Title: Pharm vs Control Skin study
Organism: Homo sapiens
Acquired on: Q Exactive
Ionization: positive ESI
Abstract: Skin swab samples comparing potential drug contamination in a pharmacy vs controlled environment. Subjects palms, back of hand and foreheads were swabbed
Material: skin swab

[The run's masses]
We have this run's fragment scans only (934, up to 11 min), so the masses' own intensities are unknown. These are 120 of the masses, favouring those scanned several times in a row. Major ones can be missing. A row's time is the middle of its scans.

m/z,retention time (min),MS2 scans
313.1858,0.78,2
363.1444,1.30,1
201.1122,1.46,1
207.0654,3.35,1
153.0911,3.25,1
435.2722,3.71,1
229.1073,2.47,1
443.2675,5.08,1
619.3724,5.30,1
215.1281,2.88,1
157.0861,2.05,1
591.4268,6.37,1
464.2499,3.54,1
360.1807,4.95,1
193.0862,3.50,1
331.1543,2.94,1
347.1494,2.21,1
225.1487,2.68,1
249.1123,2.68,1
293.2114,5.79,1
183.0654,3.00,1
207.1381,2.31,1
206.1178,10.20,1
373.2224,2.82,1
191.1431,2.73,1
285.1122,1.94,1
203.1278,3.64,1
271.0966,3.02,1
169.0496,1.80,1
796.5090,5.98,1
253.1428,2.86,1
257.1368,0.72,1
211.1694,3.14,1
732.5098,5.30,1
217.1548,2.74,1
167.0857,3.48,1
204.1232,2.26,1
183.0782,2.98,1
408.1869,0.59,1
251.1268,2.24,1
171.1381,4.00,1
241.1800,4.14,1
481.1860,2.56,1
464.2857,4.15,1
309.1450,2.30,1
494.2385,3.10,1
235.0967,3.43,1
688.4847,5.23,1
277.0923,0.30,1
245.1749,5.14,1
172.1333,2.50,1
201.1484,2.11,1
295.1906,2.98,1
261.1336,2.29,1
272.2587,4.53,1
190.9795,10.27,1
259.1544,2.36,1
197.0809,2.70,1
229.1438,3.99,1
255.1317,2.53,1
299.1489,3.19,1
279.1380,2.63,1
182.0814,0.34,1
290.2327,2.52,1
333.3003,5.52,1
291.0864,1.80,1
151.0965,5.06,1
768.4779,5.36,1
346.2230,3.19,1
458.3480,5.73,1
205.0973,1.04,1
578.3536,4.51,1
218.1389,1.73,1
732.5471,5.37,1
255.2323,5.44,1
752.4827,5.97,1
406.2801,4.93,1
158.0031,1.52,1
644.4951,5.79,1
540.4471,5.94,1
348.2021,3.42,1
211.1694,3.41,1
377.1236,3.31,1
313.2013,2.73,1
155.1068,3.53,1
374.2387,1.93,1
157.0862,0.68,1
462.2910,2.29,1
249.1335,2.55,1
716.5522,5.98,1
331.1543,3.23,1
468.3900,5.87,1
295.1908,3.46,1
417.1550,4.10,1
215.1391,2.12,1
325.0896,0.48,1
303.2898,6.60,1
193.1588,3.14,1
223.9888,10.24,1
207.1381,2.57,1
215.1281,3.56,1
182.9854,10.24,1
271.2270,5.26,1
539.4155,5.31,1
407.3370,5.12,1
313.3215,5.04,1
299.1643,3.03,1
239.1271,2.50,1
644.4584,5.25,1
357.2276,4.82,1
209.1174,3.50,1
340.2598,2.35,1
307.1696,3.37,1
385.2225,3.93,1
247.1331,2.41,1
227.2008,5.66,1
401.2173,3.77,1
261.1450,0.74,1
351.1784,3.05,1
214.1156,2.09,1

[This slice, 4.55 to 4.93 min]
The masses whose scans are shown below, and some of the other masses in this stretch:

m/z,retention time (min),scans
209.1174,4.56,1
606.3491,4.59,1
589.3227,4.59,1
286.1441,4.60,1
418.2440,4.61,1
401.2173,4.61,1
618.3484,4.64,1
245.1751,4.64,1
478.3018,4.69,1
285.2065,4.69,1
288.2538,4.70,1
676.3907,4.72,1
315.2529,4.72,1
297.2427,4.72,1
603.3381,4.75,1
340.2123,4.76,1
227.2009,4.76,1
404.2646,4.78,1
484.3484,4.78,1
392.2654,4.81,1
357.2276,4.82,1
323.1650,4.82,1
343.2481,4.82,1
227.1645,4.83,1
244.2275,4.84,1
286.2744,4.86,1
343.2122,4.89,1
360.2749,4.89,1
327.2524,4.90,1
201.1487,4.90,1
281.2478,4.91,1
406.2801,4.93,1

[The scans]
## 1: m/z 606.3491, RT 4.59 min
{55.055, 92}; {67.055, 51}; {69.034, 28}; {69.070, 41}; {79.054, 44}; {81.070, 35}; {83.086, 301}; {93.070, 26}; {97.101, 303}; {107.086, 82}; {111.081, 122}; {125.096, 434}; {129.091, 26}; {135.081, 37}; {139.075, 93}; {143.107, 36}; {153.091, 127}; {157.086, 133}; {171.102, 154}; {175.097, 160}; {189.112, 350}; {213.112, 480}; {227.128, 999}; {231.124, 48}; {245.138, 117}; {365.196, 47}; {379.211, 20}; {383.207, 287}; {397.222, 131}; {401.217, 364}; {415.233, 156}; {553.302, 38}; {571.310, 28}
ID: Best ion formula, uncertain: C29H52NO12+.
Peak formulas, by exact mass:
m/z 415.233 C21H35O8+
m/z 401.217 C20H33O8+
m/z 397.222 C21H33O7+
m/z 383.207 C20H31O7+
m/z 245.138 C12H21O5+
m/z 231.124 C11H19O5+
m/z 227.128 C12H19O4+
m/z 213.112 C11H17O4+
m/z 189.112 C9H17O4+
m/z 175.097 C8H15O4+
m/z 171.102 C9H15O3+
m/z 157.086 C8H13O3+
m/z 153.091 C9H13O2+
m/z 139.075 C8H11O2+
m/z 125.096 C8H13O+
m/z 111.081 C7H11O+
m/z 107.086 C8H11+
m/z 97.101 C7H13+
m/z 83.086 C6H11+
m/z 79.054 C6H7+
m/z 69.070 C5H9+
m/z 67.055 C5H7+
m/z 55.055 C4H7+

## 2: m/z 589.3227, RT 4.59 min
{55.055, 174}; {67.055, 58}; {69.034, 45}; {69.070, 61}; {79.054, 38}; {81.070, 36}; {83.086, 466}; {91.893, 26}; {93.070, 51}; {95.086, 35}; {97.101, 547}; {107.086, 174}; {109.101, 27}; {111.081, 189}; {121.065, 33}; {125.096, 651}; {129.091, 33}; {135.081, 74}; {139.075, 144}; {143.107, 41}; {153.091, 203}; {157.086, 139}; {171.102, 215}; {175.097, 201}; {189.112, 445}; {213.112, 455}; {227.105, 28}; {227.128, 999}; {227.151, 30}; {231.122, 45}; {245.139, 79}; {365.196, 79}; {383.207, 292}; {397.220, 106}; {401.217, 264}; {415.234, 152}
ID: Best ion formula, uncertain: C29H49O12+.
Peak formulas, by exact mass:
m/z 415.234 C21H35O8+
m/z 401.217 C20H33O8+
m/z 383.207 C20H31O7+
m/z 365.196 C20H29O6+
m/z 245.139 C12H21O5+
m/z 231.122 C11H19O5+
m/z 227.128 C12H19O4+
m/z 213.112 C11H17O4+
m/z 189.112 C9H17O4+
m/z 175.097 C8H15O4+
m/z 171.102 C9H15O3+
m/z 157.086 C8H13O3+
m/z 153.091 C9H13O2+
m/z 143.107 C8H15O2+
m/z 139.075 C8H11O2+
m/z 135.081 C9H11O+
m/z 125.096 C8H13O+
m/z 111.081 C7H11O+
m/z 107.086 C8H11+
m/z 97.101 C7H13+
m/z 93.070 C7H9+
m/z 83.086 C6H11+
m/z 69.070 C5H9+
m/z 69.034 C4H5O+
m/z 67.055 C5H7+
m/z 55.055 C4H7+

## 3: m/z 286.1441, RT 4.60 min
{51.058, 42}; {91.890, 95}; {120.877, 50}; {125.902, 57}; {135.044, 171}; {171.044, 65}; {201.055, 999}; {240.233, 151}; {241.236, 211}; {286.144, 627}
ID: Ion formula C17H20NO3+; adduct and structure open. Confidence 1.00. Class: Benzodioxoles.
Peak formulas, by exact mass:
m/z 286.144 C17H20NO3+ precursor
m/z 201.055 C12H9O3+ loss of C5H11N
m/z 171.044 C11H7O2+
m/z 135.044 C8H7O2+

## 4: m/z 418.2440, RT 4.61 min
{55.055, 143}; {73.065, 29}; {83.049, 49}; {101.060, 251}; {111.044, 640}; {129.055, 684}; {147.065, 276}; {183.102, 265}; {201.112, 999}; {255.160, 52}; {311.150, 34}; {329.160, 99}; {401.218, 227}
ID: [M+NH4]+ of C20H32O8. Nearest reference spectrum (AA-BD)2 cylic, O=C1CCCCC(=O)OCCCCOC(=O)CCCCC(=O)OCCCCO1; the fit is partial, so an isomer is as likely.
Peak formulas, by exact mass:
m/z 401.218 C20H33O8+ loss of NH3
m/z 255.160 C14H23O4+
m/z 201.112 C10H17O4+
m/z 183.102 C10H15O3+
m/z 147.065 C6H11O4+
m/z 129.055 C6H9O3+
m/z 111.044 C6H7O2+
m/z 101.060 C5H9O2+
m/z 83.049 C5H7O+
m/z 55.055 C4H7+

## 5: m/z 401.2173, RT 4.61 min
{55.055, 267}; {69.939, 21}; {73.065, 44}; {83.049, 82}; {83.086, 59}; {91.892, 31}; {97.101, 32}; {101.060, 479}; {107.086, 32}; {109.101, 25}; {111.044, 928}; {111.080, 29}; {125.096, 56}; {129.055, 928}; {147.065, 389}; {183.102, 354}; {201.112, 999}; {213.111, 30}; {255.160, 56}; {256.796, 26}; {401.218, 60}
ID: Appears at about the same time as scan 4, and the two masses fit one molecule, C20H32O8, as [M+NH4]+ there and [M+H]+ here. That would make the ion C20H33O8+.
Peak formulas, by exact mass:
m/z 401.218 C20H33O8+ precursor
m/z 255.160 C14H23O4+
m/z 201.112 C10H17O4+
m/z 183.102 C10H15O3+
m/z 147.065 C6H11O4+
m/z 129.055 C6H9O3+
m/z 125.096 C8H13O+
m/z 111.044 C6H7O2+
m/z 101.060 C5H9O2+
m/z 83.086 C6H11+
m/z 83.049 C5H7O+
m/z 73.065 C4H9O+
m/z 55.055 C4H7+

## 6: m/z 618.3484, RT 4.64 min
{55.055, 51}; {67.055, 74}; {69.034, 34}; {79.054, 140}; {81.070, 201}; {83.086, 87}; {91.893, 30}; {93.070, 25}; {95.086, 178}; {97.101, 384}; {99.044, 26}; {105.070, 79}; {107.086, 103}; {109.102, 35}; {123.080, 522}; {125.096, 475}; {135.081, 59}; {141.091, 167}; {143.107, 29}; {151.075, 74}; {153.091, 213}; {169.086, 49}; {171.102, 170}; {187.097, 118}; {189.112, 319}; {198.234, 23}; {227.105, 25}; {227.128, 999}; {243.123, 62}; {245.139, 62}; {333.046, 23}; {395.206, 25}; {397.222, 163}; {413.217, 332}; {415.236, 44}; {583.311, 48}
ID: Best ion formula, uncertain: C30H52NO12+. Another ion of the same compound would help confirm this. Confidence 0.69.
Peak formulas, by exact mass:
m/z 583.311 C30H47O11+ loss of H2O + NH3
m/z 413.217 C21H33O8+
m/z 397.222 C21H33O7+
m/z 245.139 C12H21O5+
m/z 243.123 C12H19O5+
m/z 227.128 C12H19O4+
m/z 189.112 C9H17O4+
m/z 187.097 C9H15O4+
m/z 171.102 C9H15O3+
m/z 169.086 C9H13O3+
m/z 153.091 C9H13O2+
m/z 151.075 C9H11O2+
m/z 141.091 C8H13O2+
m/z 135.081 C9H11O+
m/z 125.096 C8H13O+
m/z 123.080 C8H11O+
m/z 107.086 C8H11+
m/z 105.070 C8H9+
m/z 97.101 C7H13+
m/z 95.086 C7H11+
m/z 83.086 C6H11+
m/z 81.070 C6H9+
m/z 79.054 C6H7+
m/z 67.055 C5H7+
m/z 55.055 C4H7+

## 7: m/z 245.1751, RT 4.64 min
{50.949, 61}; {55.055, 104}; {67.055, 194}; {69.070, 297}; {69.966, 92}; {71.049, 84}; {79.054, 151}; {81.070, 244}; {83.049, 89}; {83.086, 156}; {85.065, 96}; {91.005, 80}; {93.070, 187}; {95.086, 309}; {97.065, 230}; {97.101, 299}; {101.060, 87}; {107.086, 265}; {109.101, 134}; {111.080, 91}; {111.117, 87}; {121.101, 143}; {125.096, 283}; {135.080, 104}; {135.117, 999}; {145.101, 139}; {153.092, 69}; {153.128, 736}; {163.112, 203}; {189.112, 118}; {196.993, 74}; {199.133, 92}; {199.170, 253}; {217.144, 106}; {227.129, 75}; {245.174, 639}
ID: C13H25O4+; most likely C13H24O4 as [M+H]+. No structure assigned. Confidence 0.97.
Peak formulas, by exact mass:
m/z 245.174 C13H25O4+ precursor
m/z 217.144 C11H21O4+ loss of C2H4
m/z 199.170 C12H23O2+ loss of CH2O2
m/z 199.133 C11H19O3+ loss of C2H6O
m/z 189.112 C9H17O4+ loss of C4H8
m/z 163.112 C11H15O+
m/z 153.128 C10H17O+ loss of C3H8O3
m/z 145.101 C11H13+
m/z 135.117 C10H15+
m/z 125.096 C8H13O+
m/z 121.101 C9H13+
m/z 111.117 C8H15+
m/z 111.080 C7H11O+
m/z 109.101 C8H13+
m/z 107.086 C8H11+
m/z 101.060 C5H9O2+
m/z 97.101 C7H13+
m/z 97.065 C6H9O+
m/z 95.086 C7H11+
m/z 93.070 C7H9+
m/z 85.065 C5H9O+
m/z 83.086 C6H11+
m/z 83.049 C5H7O+
m/z 81.070 C6H9+
m/z 79.054 C6H7+
m/z 71.049 C4H7O+
m/z 69.070 C5H9+
m/z 67.055 C5H7+
m/z 55.055 C4H7+

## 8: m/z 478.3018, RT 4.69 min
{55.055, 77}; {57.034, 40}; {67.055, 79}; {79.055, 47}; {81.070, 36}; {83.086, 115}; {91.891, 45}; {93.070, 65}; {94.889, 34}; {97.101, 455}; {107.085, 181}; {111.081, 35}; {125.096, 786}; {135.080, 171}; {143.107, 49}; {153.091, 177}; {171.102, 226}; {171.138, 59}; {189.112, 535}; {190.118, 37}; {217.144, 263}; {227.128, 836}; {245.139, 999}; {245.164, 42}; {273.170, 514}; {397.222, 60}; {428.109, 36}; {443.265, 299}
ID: C23H44NO9+; most likely C23H40O9 as [M+NH4]+. No structure assigned. Confidence 0.99. Class: Glycerolipids.
Peak formulas, by exact mass:
m/z 443.265 C23H39O8+ loss of H2O + NH3
m/z 397.222 C21H33O7+
m/z 273.170 C14H25O5+
m/z 245.139 C12H21O5+
m/z 227.128 C12H19O4+
m/z 217.144 C11H21O4+
m/z 189.112 C9H17O4+
m/z 171.138 C10H19O2+
m/z 171.102 C9H15O3+
m/z 153.091 C9H13O2+
m/z 143.107 C8H15O2+
m/z 135.080 C9H11O+
m/z 125.096 C8H13O+
m/z 107.085 C8H11+
m/z 97.101 C7H13+
m/z 93.070 C7H9+
m/z 83.086 C6H11+
m/z 79.055 C6H7+
m/z 67.055 C5H7+
m/z 55.055 C4H7+
Chance of each structure for C23H40O9 [M+NH4]+:
CCOC(=O)CCCCCCCC(=O)OCC(O)COC(=O)CCCCCCCC(=O)O (in silico), p=0.08
CCOC(=O)CCCCCCCC(=O)OCC(CO)OC(=O)CCCCCCCC(=O)O (in silico), p=0.06
CCOC(=O)CCCCCCCC(=O)OC(CO)COC(=O)CCCCCCCC(=O)O (in silico), p=0.03
something else, p=0.83

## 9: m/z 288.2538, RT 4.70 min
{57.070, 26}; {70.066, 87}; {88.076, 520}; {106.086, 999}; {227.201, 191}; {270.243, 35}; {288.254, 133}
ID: [M+H]+, C16H33NO3, CCCCCCCCCCCC(=O)N(CCO)CCO, Lauryl diethanolamide [level 2] Branching and double-bond position are not determined by this spectrum. Belongs to Lipids and lipid-like molecules > Fatty Acyls.
Peak formulas, by exact mass:
m/z 288.254 C16H34NO3+ precursor
m/z 270.243 C16H32NO2+ loss of H2O
m/z 227.201 C14H27O2+ loss of C2H7NO
m/z 106.086 C4H12NO2+
m/z 88.076 C4H10NO+
m/z 70.066 C4H8N+
m/z 57.070 C4H9+

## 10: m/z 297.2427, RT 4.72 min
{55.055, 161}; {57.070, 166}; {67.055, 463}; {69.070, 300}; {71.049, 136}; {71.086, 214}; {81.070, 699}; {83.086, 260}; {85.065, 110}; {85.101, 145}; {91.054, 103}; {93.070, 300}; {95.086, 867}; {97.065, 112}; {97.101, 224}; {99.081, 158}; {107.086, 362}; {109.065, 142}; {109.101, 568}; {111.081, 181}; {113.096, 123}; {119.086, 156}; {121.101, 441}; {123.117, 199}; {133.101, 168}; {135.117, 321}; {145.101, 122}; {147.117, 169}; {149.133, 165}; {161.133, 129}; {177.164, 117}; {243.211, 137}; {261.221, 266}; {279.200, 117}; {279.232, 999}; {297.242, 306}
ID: Ion formula C18H33O3+; adduct and structure open. Confidence 1.00.
Peak formulas, by exact mass:
m/z 297.242 C18H33O3+ precursor
m/z 279.232 C18H31O2+ loss of H2O
m/z 261.221 C18H29O+ loss of 2 H2O
m/z 243.211 C18H27+ loss of 3 H2O
m/z 177.164 C13H21+
m/z 161.133 C12H17+
m/z 149.133 C11H17+
m/z 147.117 C11H15+
m/z 145.101 C11H13+
m/z 135.117 C10H15+
m/z 133.101 C10H13+
m/z 123.117 C9H15+
m/z 121.101 C9H13+
m/z 119.086 C9H11+
m/z 113.096 C7H13O+
m/z 111.081 C7H11O+
m/z 109.101 C8H13+
m/z 109.065 C7H9O+
m/z 107.086 C8H11+
m/z 99.081 C6H11O+
m/z 97.101 C7H13+
m/z 97.065 C6H9O+
m/z 95.086 C7H11+
m/z 93.070 C7H9+
m/z 91.054 C7H7+
m/z 85.101 C6H13+
m/z 85.065 C5H9O+
m/z 83.086 C6H11+
m/z 81.070 C6H9+
m/z 71.086 C5H11+
m/z 71.049 C4H7O+
m/z 69.070 C5H9+
m/z 67.055 C5H7+
m/z 57.070 C4H9+
m/z 55.055 C4H7+

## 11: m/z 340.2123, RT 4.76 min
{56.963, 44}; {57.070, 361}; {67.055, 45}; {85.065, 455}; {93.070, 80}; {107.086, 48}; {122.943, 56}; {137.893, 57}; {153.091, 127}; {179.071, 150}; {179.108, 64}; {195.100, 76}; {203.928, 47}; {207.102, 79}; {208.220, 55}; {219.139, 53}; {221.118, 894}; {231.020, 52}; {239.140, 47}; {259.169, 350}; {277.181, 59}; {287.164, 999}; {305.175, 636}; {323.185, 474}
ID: C18H30NO5+; most likely C18H26O5 as [M+NH4]+. No structure assigned. Confidence 0.99.
Peak formulas, by exact mass:
m/z 323.185 C18H27O5+ loss of NH3
m/z 305.175 C18H25O4+ loss of H2O + NH3
m/z 287.164 C18H23O3+ loss of 2 H2O + NH3
m/z 277.181 C17H25O3+ loss of CH5NO2
m/z 259.169 C17H23O2+
m/z 221.118 C13H17O3+
m/z 207.102 C12H15O3+
m/z 179.071 C10H11O3+
m/z 153.091 C9H13O2+
m/z 107.086 C8H11+
m/z 93.070 C7H9+
m/z 85.065 C5H9O+
m/z 67.055 C5H7+
m/z 57.070 C4H9+

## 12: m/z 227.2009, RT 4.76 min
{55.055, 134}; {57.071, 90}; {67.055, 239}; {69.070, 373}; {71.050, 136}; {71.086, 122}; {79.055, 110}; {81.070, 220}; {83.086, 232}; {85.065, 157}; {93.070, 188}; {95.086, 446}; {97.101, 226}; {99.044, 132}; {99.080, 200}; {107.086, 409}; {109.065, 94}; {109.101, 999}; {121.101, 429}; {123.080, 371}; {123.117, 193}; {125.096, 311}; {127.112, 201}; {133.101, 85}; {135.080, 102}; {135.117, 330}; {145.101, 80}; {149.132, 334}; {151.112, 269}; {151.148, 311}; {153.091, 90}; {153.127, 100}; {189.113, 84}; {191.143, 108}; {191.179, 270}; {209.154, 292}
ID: Ion formula C14H27O2+; adduct and structure open. Confidence 1.00.
Peak formulas, by exact mass:
m/z 191.179 C14H23+ loss of 2 H2O
m/z 153.127 C10H17O+ loss of C4H10O
m/z 151.148 C11H19+ loss of C3H8O2
m/z 149.132 C11H17+
m/z 127.112 C8H15O+
m/z 125.096 C8H13O+
m/z 123.117 C9H15+
m/z 123.080 C8H11O+
m/z 121.101 C9H13+
m/z 109.101 C8H13+
m/z 109.065 C7H9O+
m/z 107.086 C8H11+
m/z 99.080 C6H11O+
m/z 99.044 C5H7O2+
m/z 97.101 C7H13+
m/z 95.086 C7H11+
m/z 93.070 C7H9+
m/z 85.065 C5H9O+
m/z 83.086 C6H11+
m/z 81.070 C6H9+
m/z 79.055 C6H7+
m/z 71.086 C5H11+
m/z 71.050 C4H7O+
m/z 69.070 C5H9+
m/z 67.055 C5H7+
m/z 57.071 C4H9+
m/z 55.055 C4H7+

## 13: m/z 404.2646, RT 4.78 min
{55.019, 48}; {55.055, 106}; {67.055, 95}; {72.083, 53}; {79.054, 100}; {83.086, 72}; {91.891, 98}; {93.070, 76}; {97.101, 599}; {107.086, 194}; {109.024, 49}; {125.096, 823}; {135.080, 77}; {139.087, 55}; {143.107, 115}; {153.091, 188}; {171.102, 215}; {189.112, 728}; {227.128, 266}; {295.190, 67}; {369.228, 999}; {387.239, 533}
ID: Ion formula C20H38NO7+; adduct and structure open. Confidence 0.98.
Peak formulas, by exact mass:
m/z 387.239 C20H35O7+ loss of NH3
m/z 369.228 C20H33O6+ loss of H2O + NH3
m/z 227.128 C12H19O4+
m/z 189.112 C9H17O4+
m/z 171.102 C9H15O3+
m/z 153.091 C9H13O2+
m/z 143.107 C8H15O2+
m/z 135.080 C9H11O+
m/z 125.096 C8H13O+
m/z 107.086 C8H11+
m/z 97.101 C7H13+
m/z 93.070 C7H9+
m/z 83.086 C6H11+
m/z 79.054 C6H7+
m/z 67.055 C5H7+
m/z 55.055 C4H7+
m/z 55.019 C3H3O+

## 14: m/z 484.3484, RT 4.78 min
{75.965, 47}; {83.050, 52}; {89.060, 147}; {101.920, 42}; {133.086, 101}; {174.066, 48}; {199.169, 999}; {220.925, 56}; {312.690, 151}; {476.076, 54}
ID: Tentative formulas, best first: C23H50NO9+, score 0.56. If right, neutral C23H46O9, [M+NH4]+. Under C23H50NO9+: fragments: 199.169 C12H23O2+, 133.086 C6H13O3+, 89.060 C4H9O2+, 83.050 C5H7O+.

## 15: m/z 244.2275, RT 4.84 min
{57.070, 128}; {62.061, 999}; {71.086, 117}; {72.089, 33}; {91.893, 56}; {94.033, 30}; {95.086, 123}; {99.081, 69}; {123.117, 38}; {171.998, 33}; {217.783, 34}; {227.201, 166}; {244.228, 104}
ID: N-lauroylethanolamine, C14H29NO2, [M+H]+, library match (level 2). SMILES CCCCCCCCCCCC(=O)NCCO Shorthand NAE 12:0. Chain, branch and double-bond positions are not determined. (Organonitrogen compounds).
Peak formulas, by exact mass:
m/z 244.228 C14H30NO2+ precursor
m/z 227.201 C14H27O2+ loss of NH3
m/z 95.086 C7H11+
m/z 71.086 C5H11+
m/z 62.061 C2H8NO+
m/z 57.070 C4H9+

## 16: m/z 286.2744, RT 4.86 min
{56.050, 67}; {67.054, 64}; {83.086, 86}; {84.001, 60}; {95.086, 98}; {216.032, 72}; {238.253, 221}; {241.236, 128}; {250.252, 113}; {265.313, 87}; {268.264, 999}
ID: C17H36NO2+; most likely C17H35NO2 as [M+H]+. No structure assigned. Confidence 0.95. Class: Organooxygen compounds.
Peak formulas, by exact mass:
m/z 268.264 C17H34NO+ loss of H2O
m/z 238.253 C16H32N+ loss of CH4O2
m/z 95.086 C7H11+
m/z 83.086 C6H11+
m/z 67.054 C5H7+
m/z 56.050 C3H6N+

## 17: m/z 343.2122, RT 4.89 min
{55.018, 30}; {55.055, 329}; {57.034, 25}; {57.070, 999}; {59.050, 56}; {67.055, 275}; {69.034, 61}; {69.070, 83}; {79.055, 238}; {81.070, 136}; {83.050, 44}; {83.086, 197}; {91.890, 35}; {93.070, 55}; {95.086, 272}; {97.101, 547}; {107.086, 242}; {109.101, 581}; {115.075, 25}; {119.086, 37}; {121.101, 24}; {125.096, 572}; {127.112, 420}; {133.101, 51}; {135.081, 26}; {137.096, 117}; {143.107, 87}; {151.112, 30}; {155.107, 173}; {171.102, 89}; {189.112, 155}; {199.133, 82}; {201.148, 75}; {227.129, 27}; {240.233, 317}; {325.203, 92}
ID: Best ion formula, uncertain: C18H31O6+. Confidence 0.81.
Peak formulas, by exact mass:
m/z 201.148 C11H21O3+
m/z 199.133 C11H19O3+
m/z 189.112 C9H17O4+
m/z 171.102 C9H15O3+
m/z 155.107 C9H15O2+
m/z 143.107 C8H15O2+
m/z 137.096 C9H13O+
m/z 133.101 C10H13+
m/z 127.112 C8H15O+
m/z 125.096 C8H13O+
m/z 109.101 C8H13+
m/z 107.086 C8H11+
m/z 97.101 C7H13+
m/z 95.086 C7H11+
m/z 93.070 C7H9+
m/z 83.086 C6H11+
m/z 83.050 C5H7O+
m/z 81.070 C6H9+
m/z 79.055 C6H7+
m/z 69.070 C5H9+
m/z 69.034 C4H5O+
m/z 67.055 C5H7+
m/z 59.050 C3H7O+
m/z 57.070 C4H9+
m/z 55.055 C4H7+

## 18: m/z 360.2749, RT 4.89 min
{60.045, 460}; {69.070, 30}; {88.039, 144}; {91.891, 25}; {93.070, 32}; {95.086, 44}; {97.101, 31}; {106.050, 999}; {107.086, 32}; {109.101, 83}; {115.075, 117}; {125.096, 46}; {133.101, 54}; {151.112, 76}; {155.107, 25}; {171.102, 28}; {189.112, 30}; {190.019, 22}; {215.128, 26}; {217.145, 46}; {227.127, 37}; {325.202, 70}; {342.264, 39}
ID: C19H38NO5+; most likely C19H37NO5 as [M+H]+. No structure assigned. Confidence 0.98. Class: Carboxylic acids and derivatives.
Peak formulas, by exact mass:
m/z 151.112 C10H15O+
m/z 133.101 C10H13+
m/z 125.096 C8H13O+
m/z 115.075 C6H11O2+
m/z 109.101 C8H13+
m/z 106.050 C3H8NO3+
m/z 95.086 C7H11+
m/z 88.039 C3H6NO2+
m/z 60.045 C2H6NO+
Chance of each structure for C19H37NO5 [M+H]+:
O=C(CCCCCCCCCCCCCCCO)NC(CO)C(=O)O (in silico), p=0.10
3-hydroxyhexadecanoyl serine, CCCCCCCCCCCCCC(O)CC(=O)NC(CO)C(=O)O (in silico), p=0.04
something else, p=0.86

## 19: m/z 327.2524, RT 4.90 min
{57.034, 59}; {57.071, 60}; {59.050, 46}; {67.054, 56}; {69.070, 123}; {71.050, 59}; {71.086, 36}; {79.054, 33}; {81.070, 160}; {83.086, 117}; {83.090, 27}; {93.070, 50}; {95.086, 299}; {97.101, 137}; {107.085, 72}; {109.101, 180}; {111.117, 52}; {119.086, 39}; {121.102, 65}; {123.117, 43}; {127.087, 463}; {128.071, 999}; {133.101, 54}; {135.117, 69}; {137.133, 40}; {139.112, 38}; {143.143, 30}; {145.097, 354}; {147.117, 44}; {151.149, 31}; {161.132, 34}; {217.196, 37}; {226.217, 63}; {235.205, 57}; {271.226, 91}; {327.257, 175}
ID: Best ion formula, uncertain: C19H35O4+. This scan alone may not settle the call. Much of the strong signal is not assigned to this ion.

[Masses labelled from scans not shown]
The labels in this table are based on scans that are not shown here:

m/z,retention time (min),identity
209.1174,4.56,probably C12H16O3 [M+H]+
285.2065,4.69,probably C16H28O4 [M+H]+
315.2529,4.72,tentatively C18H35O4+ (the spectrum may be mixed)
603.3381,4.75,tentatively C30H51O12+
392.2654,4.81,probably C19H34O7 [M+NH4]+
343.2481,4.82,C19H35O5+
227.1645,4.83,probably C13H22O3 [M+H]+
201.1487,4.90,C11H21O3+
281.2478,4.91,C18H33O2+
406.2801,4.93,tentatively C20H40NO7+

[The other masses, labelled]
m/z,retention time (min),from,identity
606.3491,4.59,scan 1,tentatively C29H52NO12+
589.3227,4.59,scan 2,tentatively C29H49O12+
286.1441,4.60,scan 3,C17H20NO3+
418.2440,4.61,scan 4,"tentatively (AA-BD)2 cylic or an isomer, C20H32O8 [M+NH4]+, usually a lab contaminant"
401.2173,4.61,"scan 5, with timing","probably [M+H]+ of the molecule that gives 418.2440 (tentatively (AA-BD)2 cylic or an isomer), usually a lab contaminant"
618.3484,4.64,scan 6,tentatively C30H52NO12+
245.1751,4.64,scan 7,probably C13H24O4 [M+H]+
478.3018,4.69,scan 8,probably C23H40O9 [M+NH4]+
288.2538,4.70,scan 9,"putatively Lauryl diethanolamide or an isomer, C16H33NO3 [M+H]+, usually a lab contaminant"
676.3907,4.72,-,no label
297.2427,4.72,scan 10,C18H33O3+
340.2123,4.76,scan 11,probably C18H26O5 [M+NH4]+
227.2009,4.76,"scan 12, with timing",probably [M+H-NH3]+ of the molecule that gives 244.2275 (putatively N-lauroylethanolamine or an isomer)
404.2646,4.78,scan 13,C20H38NO7+
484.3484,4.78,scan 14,no label
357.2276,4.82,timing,probably [M+H-H2O]+ of the molecule that gives 392.2654 (C19H34O7)
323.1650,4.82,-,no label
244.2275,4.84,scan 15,"putatively N-lauroylethanolamine or an isomer, C14H29NO2 [M+H]+"
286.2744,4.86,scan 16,probably C17H35NO2 [M+H]+
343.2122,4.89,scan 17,tentatively C18H31O6+
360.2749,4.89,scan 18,probably C19H37NO5 [M+H]+
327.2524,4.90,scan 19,tentatively C19H35O4+ (the spectrum may be mixed)

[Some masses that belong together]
- At 4.61 min, 2 masses probably come from one molecule, tentatively (AA-BD)2 cylic or an isomer (C20H32O8), usually a lab contaminant: 418.2440 [M+NH4]+ and 401.2173 [M+H]+.
- At 4.81 min, 2 masses probably come from one molecule, C19H34O7: 392.2654 [M+NH4]+ and 357.2276 [M+H-H2O]+.
- At 4.84 min, 2 masses probably come from one molecule, putatively N-lauroylethanolamine or an isomer (C14H29NO2): 244.2275 [M+H]+ and 227.2009 [M+H-NH3]+.